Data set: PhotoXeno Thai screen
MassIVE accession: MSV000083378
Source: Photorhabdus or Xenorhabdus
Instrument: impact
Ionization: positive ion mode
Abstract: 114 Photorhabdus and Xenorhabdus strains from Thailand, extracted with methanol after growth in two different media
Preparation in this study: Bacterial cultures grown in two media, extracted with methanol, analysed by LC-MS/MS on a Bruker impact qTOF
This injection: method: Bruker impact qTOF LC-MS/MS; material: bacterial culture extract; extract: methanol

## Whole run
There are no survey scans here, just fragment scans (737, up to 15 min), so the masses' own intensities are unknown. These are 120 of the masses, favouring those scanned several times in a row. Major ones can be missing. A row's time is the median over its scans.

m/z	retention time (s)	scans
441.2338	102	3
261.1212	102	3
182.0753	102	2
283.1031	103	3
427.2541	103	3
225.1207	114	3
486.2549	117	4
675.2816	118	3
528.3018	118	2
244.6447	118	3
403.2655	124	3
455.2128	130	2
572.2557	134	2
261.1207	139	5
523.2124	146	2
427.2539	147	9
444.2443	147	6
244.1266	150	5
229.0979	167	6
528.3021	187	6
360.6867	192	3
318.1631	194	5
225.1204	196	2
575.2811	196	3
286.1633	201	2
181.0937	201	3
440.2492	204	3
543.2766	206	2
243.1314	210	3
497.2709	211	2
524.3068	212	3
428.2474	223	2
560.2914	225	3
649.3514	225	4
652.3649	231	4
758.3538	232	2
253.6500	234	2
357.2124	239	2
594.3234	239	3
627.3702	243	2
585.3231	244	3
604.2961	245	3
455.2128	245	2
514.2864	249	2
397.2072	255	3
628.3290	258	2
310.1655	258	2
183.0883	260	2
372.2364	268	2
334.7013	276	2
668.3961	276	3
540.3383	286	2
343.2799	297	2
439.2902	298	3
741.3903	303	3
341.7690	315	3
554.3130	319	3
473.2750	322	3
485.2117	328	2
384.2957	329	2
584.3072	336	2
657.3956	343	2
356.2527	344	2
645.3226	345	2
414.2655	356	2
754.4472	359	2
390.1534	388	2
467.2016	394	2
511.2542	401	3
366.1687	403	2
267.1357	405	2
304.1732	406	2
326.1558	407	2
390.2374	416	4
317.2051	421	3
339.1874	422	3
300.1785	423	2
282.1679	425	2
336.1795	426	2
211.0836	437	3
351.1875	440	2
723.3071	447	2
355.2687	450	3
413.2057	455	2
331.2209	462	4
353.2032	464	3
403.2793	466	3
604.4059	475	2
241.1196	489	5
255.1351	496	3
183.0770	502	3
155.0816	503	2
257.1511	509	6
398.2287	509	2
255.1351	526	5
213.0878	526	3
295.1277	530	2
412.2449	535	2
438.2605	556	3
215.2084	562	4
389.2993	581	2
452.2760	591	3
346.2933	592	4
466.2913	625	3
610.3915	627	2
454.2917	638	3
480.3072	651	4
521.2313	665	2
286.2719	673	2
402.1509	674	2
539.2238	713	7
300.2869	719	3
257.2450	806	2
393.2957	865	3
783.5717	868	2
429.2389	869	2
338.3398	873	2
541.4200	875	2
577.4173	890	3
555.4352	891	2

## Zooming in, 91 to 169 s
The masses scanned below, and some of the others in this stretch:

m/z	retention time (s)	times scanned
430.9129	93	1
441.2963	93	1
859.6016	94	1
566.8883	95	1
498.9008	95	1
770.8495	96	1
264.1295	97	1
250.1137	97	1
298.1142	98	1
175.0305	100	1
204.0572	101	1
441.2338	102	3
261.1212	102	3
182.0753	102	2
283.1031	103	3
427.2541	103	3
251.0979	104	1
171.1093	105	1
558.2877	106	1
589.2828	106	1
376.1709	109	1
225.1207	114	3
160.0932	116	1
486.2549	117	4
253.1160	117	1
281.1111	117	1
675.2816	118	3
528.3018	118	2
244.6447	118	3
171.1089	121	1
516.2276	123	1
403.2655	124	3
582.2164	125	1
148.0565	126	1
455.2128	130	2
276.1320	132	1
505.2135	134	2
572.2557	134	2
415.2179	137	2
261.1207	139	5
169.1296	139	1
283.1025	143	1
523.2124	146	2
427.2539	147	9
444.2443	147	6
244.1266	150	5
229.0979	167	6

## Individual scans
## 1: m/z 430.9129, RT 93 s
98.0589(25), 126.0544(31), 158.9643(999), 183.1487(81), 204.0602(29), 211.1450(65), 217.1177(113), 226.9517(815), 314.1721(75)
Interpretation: Likely salt cluster ion. Confidence 0.95.

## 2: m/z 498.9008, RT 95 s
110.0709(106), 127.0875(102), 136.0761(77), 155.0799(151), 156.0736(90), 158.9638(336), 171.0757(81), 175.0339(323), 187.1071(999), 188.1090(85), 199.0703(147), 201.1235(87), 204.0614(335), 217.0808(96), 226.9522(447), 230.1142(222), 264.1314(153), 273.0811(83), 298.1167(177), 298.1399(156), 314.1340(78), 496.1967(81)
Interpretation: Low-mass fragments fit 127.0875 C6H11N2O+.

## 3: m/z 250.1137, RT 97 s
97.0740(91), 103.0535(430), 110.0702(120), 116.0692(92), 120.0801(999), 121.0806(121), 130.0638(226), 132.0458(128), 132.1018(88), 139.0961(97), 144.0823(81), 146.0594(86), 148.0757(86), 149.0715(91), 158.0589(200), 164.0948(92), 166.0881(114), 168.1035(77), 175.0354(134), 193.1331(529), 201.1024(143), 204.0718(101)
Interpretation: Losses from the precursor: C2H6O to 204.0718. Low-mass fragments fit 116.0692 C5H10NO2+.

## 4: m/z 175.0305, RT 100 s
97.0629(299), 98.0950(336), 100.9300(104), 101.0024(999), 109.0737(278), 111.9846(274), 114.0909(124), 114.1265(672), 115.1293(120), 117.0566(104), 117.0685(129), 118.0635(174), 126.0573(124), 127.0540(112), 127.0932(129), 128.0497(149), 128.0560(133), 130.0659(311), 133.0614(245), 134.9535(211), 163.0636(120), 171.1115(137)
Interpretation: No annotation.

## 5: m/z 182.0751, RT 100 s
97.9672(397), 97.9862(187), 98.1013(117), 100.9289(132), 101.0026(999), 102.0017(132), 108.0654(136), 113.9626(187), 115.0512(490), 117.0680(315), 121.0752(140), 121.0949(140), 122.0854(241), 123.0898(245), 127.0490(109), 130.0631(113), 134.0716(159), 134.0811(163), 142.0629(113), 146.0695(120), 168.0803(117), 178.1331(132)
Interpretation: Losses from the precursor: CH4S to 134.0716.

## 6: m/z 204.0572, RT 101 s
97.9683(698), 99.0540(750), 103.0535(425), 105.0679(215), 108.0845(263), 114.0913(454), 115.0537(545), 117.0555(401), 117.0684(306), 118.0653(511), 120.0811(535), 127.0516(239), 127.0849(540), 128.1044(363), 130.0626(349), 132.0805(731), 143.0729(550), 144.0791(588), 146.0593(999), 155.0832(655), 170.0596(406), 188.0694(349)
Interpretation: Unassigned.

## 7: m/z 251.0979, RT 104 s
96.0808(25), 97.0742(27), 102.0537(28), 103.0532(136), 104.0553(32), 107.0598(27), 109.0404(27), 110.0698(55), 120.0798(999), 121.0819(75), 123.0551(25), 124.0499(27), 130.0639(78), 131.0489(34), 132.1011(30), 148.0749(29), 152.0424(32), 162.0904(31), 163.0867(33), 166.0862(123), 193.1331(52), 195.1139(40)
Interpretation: Tentative composition C10H16N2NaO4+. This ion alone may not settle the call. Confidence 0.67.
Fragment ions:
103.0532 C8H7+
166.0862 C9H12NO2+

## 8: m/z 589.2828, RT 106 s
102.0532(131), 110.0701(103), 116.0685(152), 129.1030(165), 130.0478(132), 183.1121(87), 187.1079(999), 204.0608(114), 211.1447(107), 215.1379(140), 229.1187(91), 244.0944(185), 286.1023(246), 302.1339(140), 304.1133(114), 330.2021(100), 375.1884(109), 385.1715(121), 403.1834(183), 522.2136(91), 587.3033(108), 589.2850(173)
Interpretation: C24H41N6O11+; most likely C24H40N6O11 as [M+H]+. No structure assigned. A better scan would help confirm this. Confidence 0.78.
Fragment ions:
110.0701 C5H8N3+
129.1030 C6H13N2O+
183.1121 C9H15N2O2+
187.1079 C8H15N2O3+
204.0608 C6H10N3O5+
215.1379 C10H19N2O3+
244.0944 C14H14NO3+
522.2136 C23H32N5O9+
589.2850 C24H41N6O11+ (precursor)

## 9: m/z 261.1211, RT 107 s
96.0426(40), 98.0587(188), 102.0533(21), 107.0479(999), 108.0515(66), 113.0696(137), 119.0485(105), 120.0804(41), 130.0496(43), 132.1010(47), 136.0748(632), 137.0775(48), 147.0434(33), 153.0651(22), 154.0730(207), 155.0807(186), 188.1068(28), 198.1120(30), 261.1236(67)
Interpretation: Level 2: cyclo(tyrosyl-prolyl) | C14H16N2O3 | [M+H]+ | O=C1C(Cc2ccc(O)cc2)N=C(O)C2CCCN12.
Fragment ions:
98.0587 C5H8NO+
107.0479 C7H7O+ hydroxybenzyl
113.0696 C5H9N2O+
119.0485 C8H7O+
136.0748 C8H10NO+ tyrosine immonium
147.0434 C9H7O2+
153.0651 C7H9N2O2+ (*C1N=C(O)C2CCCN2C1=O)
155.0807 C7H11N2O2+ (*C1N=C(O)C2CCCN2C1=O)
188.1068 C12H14NO+
261.1236 C14H17N2O3+ (precursor)

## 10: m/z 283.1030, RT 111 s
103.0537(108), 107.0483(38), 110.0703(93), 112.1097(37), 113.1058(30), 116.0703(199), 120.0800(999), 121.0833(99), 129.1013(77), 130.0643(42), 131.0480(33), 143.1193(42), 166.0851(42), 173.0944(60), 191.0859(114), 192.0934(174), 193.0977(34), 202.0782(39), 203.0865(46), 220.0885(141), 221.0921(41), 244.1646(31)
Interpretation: Appears at about the same time as scan 9, and the two masses fit one molecule, C14H16N2O3, as [M+H]+ there and [M+Na]+ here. [M+Na]+ of C14H16N2O3; probably cyclo(tyrosyl-prolyl), O=C1NC(Cc2ccc(O)cc2)C(=O)N2CCCC12 or a near isomer. This ion alone may not settle the call. Confidence 0.80.
Fragment ions:
103.0537 C8H7+
116.0703 C5H10NO2+
129.1013 C6H13N2O+
130.0643 C9H8N+
166.0851 C9H12NO2+

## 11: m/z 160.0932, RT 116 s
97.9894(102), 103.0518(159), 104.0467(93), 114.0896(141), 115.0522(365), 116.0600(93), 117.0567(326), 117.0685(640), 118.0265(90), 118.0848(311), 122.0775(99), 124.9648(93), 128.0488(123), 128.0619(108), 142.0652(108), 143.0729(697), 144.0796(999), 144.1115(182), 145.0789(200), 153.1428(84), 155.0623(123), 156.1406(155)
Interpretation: Low-mass fragments fit 118.0848 C5H12NO2+.

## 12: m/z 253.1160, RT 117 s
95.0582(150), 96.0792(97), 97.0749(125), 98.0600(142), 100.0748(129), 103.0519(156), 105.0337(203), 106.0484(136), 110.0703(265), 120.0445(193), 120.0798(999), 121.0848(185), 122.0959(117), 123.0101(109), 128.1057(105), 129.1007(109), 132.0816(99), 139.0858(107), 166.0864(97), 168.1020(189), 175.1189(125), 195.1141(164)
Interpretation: [M+H]+ of C12H16N2O4; a weak lead is Ser-phe, NC(CO)C(=O)NC(Cc1ccccc1)C(=O)O or something close to it. Confidence 0.62. Class: Carboxylic acids and derivatives. A better scan would help confirm this.
Fragment ions:
95.0582 C5H7N2+
96.0792 C6H10N+
97.0749 C5H9N2+
98.0600 C5H8NO+
100.0748 C5H10NO+
103.0519 C8H7+
105.0337 C7H5O+
106.0484 C3H8NO3+
120.0445 C7H6NO+
122.0959 C8H12N+
128.1057 C7H14NO+
129.1007 C6H13N2O+
132.0816 C9H10N+
139.0858 C7H11N2O+
166.0864 C9H12NO2+
168.1020 C9H14NO2+

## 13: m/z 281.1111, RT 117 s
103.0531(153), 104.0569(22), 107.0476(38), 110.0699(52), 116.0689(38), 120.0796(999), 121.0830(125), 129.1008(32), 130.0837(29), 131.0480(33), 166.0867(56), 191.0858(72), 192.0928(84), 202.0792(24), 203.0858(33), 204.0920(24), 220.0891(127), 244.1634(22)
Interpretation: C13H17N2O5+; most likely C13H16N2O5 as [M+H]+. No structure assigned. A better scan would help confirm this. Confidence 0.92.
Fragment ions:
103.0531 C8H7+
166.0867 C9H12NO2+
Possible structures for C13H16N2O5 [M+H]+ (probability):
beta-aspartyl-phenylalanine, NC(CC(=O)NC(Cc1ccccc1)C(=O)O)C(=O)O 0.48
Asp-Phe, NC(CC(=O)O)C(=O)NC(Cc1ccccc1)C(=O)O 0.05
not listed 0.47

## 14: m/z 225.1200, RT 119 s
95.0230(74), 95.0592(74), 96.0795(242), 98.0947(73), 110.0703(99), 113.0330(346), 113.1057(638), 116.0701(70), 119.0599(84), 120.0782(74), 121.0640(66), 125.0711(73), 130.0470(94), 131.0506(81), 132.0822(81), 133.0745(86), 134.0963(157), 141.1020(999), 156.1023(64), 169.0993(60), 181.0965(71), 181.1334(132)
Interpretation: Tentative composition C11H17N2O3+. A better scan would help confirm this. Confidence 0.70.
Fragment ions:
95.0230 C4H3N2O+
95.0592 C5H7N2+
96.0795 C6H10N+
98.0947 C6H12N+
113.0330 C4H5N2O2+
113.1057 C6H13N2+
116.0701 C5H10NO2+
119.0599 C7H7N2+
121.0640 C8H9O+
125.0711 C6H9N2O+
133.0745 C8H9N2+
134.0963 C9H12N+
141.1020 C7H13N2O+
156.1023 C8H14NO2+
181.0965 C9H13N2O2+
181.1334 C10H17N2O+

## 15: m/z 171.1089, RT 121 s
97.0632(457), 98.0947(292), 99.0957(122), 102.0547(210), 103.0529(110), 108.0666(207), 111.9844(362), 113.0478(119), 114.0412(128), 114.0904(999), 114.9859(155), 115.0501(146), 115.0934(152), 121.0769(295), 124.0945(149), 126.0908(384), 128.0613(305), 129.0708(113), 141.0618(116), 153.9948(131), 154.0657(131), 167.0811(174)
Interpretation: No confident match or formula.

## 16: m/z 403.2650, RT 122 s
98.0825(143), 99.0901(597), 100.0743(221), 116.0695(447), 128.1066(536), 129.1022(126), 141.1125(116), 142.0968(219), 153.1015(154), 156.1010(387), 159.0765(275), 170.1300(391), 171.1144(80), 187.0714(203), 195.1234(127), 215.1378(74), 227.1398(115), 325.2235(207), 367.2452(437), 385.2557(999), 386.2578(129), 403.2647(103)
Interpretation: Tentative composition C17H35N6O5+. This ion alone may not settle the call. Confidence 0.51.
Fragment ions:
99.0901 C5H11N2+
100.0743 C5H10NO+
116.0695 C5H10NO2+
128.1066 C7H14NO+
129.1022 C6H13N2O+
141.1125 C6H13N4+
142.0968 C6H12N3O+
153.1015 C8H13N2O+
156.1010 C8H14NO2+
159.0765 C6H11N2O3+
171.1144 C13H15+
215.1378 C10H19N2O3+
325.2235 C16H29N4O3+
367.2452 C17H31N6O3+
385.2557 C17H33N6O4+
403.2647 C17H35N6O5+ (precursor)

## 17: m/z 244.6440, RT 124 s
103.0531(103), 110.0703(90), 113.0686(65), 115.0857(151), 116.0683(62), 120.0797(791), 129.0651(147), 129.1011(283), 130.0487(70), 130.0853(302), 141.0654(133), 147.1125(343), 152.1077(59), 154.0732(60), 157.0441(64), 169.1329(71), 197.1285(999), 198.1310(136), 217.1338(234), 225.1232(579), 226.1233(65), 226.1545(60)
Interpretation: No annotation.

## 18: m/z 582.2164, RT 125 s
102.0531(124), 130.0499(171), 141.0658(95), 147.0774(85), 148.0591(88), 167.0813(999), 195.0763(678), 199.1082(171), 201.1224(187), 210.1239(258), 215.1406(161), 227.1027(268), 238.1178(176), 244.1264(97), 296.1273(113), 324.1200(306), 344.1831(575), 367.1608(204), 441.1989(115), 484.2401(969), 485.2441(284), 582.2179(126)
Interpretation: C21H37N5O12P+; most likely C21H36N5O12P as [M+H]+. No structure assigned. Confidence 0.88.
Fragment ions:
130.0499 C5H8NO3+
201.1224 C9H17N2O3+
484.2401 C21H34N5O8+
582.2179 C21H37N5O12P+ (precursor)

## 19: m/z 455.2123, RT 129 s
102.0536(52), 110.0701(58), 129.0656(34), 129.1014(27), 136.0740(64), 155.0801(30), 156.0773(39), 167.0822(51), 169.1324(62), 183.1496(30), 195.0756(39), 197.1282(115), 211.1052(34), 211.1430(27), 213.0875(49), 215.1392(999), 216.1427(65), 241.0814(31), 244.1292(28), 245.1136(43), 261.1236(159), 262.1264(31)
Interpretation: C20H31N4O8+; most likely C20H30N4O8 as [M+H]+. No structure assigned. Confidence 0.85.
Fragment ions:
102.0536 C4H8NO2+
110.0701 C5H8N3+
136.0740 C8H10NO+
167.0822 C8H11N2O2+
169.1324 C9H17N2O+
197.1282 C10H17N2O2+
Possible structures for C20H30N4O8 [M+H]+ (probability):
CC(C)C(NC(=O)C1CCCN1C(=O)C(CCC(=O)O)NC(=O)C1CCC(=O)N1)C(=O)O (in silico) 0.13
not listed 0.87

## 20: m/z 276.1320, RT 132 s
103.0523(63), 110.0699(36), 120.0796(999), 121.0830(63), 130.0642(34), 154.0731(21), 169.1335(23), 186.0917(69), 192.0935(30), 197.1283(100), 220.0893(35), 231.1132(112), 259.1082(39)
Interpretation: [M+H]+ of C14H17N3O3; a weak lead is Cyclo(S-Phe-S-Gln), NC(=O)CCC1NC(=O)C(Cc2ccccc2)NC1=O or something close to it. Confidence 0.62. Class: Carboxylic acids and derivatives. A better scan would help confirm this.
Fragment ions:
103.0523 C8H7+
186.0917 C12H12NO+
231.1132 C13H15N2O2+

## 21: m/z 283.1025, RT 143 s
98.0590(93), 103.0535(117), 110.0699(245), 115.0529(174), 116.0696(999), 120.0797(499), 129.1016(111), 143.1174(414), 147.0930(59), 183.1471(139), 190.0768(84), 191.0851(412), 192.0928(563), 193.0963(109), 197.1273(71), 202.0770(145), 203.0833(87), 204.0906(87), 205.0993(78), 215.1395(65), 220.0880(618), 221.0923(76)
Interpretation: Composition C14H16N2NaO3+; not identified further. This ion alone may not settle the call.

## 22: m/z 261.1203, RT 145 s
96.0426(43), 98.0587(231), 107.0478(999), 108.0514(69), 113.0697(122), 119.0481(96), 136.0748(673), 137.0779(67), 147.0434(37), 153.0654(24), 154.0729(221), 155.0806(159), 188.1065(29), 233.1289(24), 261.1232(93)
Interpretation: Composition C14H17N2O3+; not identified further. Confidence 1.00. Class: Carboxylic acids and derivatives.
Fragment ions:
96.0426 C5H6NO+
98.0587 C5H8NO+
107.0478 C7H7O+
113.0697 C5H9N2O+
119.0481 C8H7O+
136.0748 C8H10NO+
155.0806 C7H11N2O2+
261.1232 C14H17N2O3+ (precursor)

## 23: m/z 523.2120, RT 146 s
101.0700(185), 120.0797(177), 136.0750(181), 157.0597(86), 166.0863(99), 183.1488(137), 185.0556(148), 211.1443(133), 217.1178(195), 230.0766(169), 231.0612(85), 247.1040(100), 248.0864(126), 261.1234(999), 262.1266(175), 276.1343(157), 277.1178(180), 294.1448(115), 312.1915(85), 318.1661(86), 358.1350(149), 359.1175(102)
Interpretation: C22H31N6O9+; most likely C22H30N6O9 as [M+H]+. No structure assigned. Confidence 0.83.
Fragment ions:
101.0700 C4H9N2O+
136.0750 C8H10NO+
157.0597 C6H9N2O3+
166.0863 C9H12NO2+
183.1488 C10H19N2O+
211.1443 C11H19N2O2+
230.0766 C8H12N3O5+
248.0864 C8H14N3O6+
Possible structures for C22H30N6O9 [M+H]+ (probability):
NC(=O)CCC(NC(=O)C(CC(=O)O)NC(=O)C(N)CC(N)=O)C(=O)NC(Cc1ccccc1)C(=O)O (in silico) 0.15
not listed 0.85

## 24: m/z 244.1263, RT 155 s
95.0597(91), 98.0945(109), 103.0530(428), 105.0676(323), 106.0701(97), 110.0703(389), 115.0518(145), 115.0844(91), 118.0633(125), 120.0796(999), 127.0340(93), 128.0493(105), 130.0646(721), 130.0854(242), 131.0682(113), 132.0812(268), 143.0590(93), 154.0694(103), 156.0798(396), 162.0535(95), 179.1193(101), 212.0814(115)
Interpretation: Low-mass fragments fit 115.0844 C5H11N2O+, 98.0945 C6H12N+. Ranked ion formulas (unconfirmed): C10H18N3O4+ 0.49.

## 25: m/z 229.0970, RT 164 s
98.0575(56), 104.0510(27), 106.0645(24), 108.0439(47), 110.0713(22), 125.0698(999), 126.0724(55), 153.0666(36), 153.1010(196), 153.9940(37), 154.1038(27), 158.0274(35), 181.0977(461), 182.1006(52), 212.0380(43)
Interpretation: [M+H]+ of C10H16N2O2S; a weak lead is cyclo(methionylpropyl), CSCCC1NC(=O)C2CCCN2C1=O or something close to it. Confidence 0.55.
Fragment ions:
108.0439 C6H6NO+
125.0698 C6H9N2O+
153.1010 C8H13N2O+
181.0977 C9H13N2O2+

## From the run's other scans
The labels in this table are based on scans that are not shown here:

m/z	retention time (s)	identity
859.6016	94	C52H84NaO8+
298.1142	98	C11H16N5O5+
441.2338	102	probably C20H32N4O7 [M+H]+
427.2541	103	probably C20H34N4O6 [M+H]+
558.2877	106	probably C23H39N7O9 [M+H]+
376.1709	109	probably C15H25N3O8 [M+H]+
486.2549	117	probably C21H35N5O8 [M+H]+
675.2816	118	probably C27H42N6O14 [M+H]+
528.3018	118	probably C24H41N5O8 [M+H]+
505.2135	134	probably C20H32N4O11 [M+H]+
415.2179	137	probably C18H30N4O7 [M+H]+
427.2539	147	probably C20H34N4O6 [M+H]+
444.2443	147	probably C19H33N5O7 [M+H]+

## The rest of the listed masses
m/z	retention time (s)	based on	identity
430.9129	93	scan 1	probably a salt cluster ion
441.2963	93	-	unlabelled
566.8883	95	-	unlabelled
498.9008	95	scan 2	unlabelled
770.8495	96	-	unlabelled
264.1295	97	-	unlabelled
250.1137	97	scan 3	unlabelled
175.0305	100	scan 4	unlabelled
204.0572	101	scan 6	unlabelled
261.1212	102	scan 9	putatively cyclo(tyrosyl-prolyl), C14H16N2O3 [M+H]+
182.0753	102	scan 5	unlabelled
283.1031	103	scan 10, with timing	probably [M+Na]+ of the molecule that gives 261.1212 (putatively cyclo(tyrosyl-prolyl))
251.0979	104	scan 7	tentatively C10H16N2NaO4+
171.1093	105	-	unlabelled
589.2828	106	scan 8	probably C24H40N6O11 [M+H]+
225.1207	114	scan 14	tentatively C11H17N2O3+
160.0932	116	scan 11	unlabelled
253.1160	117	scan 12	tentatively Ser-phe or an isomer, C12H16N2O4 [M+H]+
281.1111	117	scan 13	probably C13H16N2O5 [M+H]+
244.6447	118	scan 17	unlabelled
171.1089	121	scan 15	unlabelled
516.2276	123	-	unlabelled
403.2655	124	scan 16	tentatively C17H35N6O5+
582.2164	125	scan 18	probably C21H36N5O12P [M+H]+
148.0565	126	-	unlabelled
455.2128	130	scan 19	probably C20H30N4O8 [M+H]+
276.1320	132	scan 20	tentatively Cyclo(S-Phe-S-Gln) or an isomer, C14H17N3O3 [M+H]+
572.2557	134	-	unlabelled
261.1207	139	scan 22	C14H17N2O3+
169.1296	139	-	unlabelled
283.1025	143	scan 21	probably C14H16N2NaO3+
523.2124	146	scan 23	probably C22H30N6O9 [M+H]+
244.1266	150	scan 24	unlabelled
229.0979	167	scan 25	tentatively cyclo(methionylpropyl) or an isomer, C10H16N2O2S [M+H]+

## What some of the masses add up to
- At 102 s, 2 masses probably come from one molecule, putatively cyclo(tyrosyl-prolyl) (C14H16N2O3): 261.1212 [M+H]+ and 283.1031 [M+Na]+.